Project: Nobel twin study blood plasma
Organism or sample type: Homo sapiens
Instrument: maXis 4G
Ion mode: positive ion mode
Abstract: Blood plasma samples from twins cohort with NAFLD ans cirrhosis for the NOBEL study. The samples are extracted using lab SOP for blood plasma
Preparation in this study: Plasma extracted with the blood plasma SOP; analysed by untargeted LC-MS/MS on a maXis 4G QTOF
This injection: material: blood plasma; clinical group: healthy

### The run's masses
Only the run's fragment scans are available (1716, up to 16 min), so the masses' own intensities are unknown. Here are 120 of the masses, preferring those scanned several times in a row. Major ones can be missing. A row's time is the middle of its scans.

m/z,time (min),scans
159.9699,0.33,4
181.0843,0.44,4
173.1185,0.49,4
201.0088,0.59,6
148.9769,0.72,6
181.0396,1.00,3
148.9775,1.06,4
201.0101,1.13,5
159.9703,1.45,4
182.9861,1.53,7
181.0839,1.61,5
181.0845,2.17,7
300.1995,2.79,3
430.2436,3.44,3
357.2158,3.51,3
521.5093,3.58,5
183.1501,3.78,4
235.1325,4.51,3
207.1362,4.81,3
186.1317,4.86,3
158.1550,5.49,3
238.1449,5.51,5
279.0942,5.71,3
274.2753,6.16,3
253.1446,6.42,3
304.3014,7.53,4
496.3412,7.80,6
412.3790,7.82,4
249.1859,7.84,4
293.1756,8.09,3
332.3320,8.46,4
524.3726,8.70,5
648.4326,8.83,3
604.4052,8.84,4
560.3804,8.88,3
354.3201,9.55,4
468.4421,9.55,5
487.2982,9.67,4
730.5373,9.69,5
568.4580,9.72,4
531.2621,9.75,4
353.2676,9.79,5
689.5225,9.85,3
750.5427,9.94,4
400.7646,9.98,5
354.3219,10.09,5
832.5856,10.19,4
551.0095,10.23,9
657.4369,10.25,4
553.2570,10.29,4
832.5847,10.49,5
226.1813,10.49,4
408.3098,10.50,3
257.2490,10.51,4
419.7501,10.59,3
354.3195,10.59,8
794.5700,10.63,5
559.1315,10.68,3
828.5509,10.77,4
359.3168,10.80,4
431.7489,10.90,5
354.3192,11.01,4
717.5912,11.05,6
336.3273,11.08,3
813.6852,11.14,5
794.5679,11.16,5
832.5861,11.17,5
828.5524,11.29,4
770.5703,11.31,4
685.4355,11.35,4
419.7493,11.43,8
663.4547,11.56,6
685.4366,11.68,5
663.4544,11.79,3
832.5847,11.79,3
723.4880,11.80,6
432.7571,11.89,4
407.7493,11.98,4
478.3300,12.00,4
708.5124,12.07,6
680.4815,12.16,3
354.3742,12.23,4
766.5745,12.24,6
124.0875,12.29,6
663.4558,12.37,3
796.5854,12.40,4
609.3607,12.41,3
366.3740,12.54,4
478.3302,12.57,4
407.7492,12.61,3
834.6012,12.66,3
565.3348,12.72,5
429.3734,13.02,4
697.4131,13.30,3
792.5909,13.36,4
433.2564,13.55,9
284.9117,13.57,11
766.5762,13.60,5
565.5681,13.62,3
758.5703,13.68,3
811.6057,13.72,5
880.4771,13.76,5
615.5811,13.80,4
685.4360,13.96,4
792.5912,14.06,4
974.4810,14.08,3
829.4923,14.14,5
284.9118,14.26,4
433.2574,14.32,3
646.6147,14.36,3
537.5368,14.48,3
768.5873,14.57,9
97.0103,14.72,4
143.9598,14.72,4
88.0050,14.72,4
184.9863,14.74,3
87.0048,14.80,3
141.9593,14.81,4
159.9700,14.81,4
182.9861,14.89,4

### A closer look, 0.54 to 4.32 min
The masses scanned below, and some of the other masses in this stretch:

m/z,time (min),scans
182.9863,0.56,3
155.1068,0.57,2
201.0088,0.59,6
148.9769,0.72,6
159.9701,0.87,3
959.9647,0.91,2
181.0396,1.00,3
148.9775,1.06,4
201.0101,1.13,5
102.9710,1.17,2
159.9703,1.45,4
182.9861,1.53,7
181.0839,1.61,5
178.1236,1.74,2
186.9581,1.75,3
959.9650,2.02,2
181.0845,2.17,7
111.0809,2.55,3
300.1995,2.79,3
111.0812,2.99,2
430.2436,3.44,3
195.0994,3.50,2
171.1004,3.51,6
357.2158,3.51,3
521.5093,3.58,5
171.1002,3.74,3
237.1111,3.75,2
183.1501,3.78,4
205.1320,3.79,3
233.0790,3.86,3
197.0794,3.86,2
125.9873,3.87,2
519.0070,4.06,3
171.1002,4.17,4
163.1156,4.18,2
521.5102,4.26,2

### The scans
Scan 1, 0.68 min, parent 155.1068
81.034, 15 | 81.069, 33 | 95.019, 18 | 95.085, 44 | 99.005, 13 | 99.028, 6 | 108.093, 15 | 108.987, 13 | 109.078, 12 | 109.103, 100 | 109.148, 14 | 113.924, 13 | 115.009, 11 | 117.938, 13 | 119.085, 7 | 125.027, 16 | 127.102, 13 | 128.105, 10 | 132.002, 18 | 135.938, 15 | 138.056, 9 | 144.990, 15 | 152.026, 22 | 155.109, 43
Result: Composition C9H15O2+; not identified further.

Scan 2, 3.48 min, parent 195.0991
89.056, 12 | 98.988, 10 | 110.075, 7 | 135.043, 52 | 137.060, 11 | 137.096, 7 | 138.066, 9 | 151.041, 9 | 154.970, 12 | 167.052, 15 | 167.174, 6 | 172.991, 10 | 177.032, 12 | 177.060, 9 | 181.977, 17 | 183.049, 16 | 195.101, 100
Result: Not annotated.

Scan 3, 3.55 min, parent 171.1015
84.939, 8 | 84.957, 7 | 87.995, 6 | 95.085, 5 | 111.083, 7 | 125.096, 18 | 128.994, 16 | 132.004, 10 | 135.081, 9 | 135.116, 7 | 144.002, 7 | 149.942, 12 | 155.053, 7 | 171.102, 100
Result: Likely formula C9H14O3 ([M+H]+, ion C9H15O3+).

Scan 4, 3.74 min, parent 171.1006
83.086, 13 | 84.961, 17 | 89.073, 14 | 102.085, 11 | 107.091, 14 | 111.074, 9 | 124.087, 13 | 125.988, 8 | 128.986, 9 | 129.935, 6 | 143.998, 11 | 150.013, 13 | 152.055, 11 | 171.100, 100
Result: Composition C9H15O3+; not identified further. This scan alone may not settle the call.

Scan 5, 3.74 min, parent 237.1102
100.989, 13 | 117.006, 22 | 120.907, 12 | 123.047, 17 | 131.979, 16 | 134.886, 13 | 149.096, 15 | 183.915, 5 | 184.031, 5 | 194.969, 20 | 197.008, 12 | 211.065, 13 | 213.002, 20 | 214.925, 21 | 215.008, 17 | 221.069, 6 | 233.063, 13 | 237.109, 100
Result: Best ion formula, uncertain: C11H18NaO4+. This scan alone may not settle the call. Much of the strong signal is not assigned to this ion.

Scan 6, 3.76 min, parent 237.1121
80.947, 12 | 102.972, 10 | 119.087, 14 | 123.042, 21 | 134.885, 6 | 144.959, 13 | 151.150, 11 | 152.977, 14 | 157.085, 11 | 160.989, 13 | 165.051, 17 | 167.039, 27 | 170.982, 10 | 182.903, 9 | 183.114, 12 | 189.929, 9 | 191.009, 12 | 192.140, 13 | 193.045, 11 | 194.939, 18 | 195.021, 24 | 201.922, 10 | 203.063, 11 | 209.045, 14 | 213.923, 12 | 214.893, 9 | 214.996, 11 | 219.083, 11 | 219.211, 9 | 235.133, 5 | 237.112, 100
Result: Composition C13H17O4+; not identified further. This scan alone may not settle the call. Much of the strong signal is not assigned to this ion.

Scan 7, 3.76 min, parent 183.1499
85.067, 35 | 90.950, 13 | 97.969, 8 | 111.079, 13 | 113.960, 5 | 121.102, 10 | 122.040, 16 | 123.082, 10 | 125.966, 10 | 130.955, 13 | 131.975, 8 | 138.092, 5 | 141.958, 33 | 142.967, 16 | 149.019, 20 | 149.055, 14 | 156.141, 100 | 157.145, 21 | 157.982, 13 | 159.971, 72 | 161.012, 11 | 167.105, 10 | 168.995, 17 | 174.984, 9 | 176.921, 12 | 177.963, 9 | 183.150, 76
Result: Composition C10H19N2O+; not identified further. This scan alone may not settle the call. Much of the strong signal is not assigned to this ion.

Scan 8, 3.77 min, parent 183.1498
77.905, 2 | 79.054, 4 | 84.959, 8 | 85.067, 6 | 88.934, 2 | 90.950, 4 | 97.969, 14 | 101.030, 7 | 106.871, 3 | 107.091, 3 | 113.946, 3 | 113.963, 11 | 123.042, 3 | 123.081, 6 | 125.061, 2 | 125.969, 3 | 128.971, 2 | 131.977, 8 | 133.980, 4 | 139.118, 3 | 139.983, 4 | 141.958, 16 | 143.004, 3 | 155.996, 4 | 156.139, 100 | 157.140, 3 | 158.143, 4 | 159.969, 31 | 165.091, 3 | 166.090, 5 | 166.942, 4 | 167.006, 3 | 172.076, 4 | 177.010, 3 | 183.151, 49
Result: Composition C10H19N2O+; not identified further. This scan alone may not settle the call.

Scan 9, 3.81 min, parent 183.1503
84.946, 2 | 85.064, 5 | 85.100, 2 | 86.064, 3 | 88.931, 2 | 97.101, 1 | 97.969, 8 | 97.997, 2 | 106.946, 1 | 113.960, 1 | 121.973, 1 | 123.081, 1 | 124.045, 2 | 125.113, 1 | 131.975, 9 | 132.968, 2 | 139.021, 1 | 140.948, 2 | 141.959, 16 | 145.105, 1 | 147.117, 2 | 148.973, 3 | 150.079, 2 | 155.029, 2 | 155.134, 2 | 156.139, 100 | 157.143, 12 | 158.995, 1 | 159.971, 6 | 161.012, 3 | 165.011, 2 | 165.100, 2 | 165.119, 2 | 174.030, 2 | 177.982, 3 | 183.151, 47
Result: Likely formula C10H18N2O ([M+H]+, ion C10H19N2O+). This scan alone may not settle the call.
Peaks:
- 183.151 C10H19N2O+ precursor
- 156.139 C9H18NO+
- 85.064 C5H9O+

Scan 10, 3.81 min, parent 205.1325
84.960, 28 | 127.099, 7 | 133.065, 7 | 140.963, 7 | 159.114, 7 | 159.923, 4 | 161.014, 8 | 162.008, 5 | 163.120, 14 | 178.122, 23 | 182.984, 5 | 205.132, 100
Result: Elutes with scan 9, and the two masses fit one molecule, C10H18N2O, as [M+H]+ there and [M+Na]+ here. So this ion is probably C10H18N2NaO+.

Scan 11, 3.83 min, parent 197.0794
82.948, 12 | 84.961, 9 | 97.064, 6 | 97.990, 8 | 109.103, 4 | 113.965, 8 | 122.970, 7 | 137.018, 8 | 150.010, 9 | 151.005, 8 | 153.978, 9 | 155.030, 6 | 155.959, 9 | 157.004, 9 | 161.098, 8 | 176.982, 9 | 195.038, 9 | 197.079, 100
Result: Best ion formula, uncertain: C8H14NaO4+. Another ion of the same compound would help confirm this.

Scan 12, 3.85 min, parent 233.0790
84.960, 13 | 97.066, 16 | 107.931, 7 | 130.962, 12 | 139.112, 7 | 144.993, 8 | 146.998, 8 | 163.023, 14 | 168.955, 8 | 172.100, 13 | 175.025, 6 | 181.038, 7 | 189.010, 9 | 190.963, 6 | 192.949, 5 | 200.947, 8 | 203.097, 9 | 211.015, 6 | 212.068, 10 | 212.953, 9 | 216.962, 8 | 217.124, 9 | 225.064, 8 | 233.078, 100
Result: Best ion formula, uncertain: C11H14NaO4+. Another ion of the same compound would help confirm this.

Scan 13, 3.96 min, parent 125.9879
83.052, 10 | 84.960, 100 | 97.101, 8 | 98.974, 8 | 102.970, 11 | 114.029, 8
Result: Likely inorganic or metal-containing ion.

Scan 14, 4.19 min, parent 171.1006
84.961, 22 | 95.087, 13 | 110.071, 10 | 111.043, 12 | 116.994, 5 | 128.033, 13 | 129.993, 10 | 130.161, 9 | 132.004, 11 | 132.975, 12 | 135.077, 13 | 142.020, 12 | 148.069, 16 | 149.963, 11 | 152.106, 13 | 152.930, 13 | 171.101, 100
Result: Best ion formula, uncertain: C9H15O3+. This scan alone may not settle the call.

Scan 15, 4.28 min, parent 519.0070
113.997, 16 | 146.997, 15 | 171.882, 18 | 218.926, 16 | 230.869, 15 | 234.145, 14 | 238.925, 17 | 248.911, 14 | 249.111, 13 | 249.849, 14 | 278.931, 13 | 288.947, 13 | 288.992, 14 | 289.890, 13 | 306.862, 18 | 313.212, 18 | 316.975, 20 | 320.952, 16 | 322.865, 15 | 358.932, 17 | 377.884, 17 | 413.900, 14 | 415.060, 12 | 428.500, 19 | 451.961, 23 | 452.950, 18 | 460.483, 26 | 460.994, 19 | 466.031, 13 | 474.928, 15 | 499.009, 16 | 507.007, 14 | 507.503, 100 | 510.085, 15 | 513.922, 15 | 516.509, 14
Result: Likely inorganic or metal-containing ion.

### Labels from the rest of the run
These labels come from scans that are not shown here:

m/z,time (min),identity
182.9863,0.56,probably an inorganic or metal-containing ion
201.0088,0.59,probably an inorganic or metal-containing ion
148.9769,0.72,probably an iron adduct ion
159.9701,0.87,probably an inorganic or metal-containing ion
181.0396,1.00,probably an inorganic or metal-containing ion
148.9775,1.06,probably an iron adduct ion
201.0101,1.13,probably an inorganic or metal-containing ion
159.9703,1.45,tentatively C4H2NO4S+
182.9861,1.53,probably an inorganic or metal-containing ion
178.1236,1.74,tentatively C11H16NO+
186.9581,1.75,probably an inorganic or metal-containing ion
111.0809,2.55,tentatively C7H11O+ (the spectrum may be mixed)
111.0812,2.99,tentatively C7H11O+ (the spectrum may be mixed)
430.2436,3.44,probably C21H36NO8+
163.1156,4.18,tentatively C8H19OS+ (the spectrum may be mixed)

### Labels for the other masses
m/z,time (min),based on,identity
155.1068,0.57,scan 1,probably C9H15O2+
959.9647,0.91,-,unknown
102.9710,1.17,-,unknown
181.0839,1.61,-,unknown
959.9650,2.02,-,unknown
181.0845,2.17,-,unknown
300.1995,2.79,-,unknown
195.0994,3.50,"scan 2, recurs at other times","unknown (perhaps background, or a peak's tail)"
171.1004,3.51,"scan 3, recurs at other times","probably C9H14O3 [M+H]+ (perhaps background, or a peak's tail)"
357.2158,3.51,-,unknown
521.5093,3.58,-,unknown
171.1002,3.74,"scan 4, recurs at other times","probably C9H15O3+ (perhaps background, or a peak's tail)"
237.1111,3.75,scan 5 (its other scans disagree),tentatively C11H18NaO4+ (the spectrum may be mixed)
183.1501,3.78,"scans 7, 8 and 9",probably C10H18N2O [M+H]+
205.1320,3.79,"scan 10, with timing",probably [M+Na]+ of the molecule that gives 183.1501 (C10H18N2O)
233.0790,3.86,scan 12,tentatively C11H14NaO4+
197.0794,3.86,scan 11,tentatively C8H14NaO4+
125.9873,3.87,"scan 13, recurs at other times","probably an inorganic or metal-containing ion (perhaps background, or a peak's tail)"
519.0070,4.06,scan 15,probably an inorganic or metal-containing ion
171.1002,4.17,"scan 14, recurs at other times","tentatively C9H15O3+ (perhaps background, or a peak's tail)"
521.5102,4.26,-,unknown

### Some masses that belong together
- At 3.78 min, 2 masses probably come from one molecule, C10H18N2O: 183.1501 [M+H]+ and 205.1320 [M+Na]+.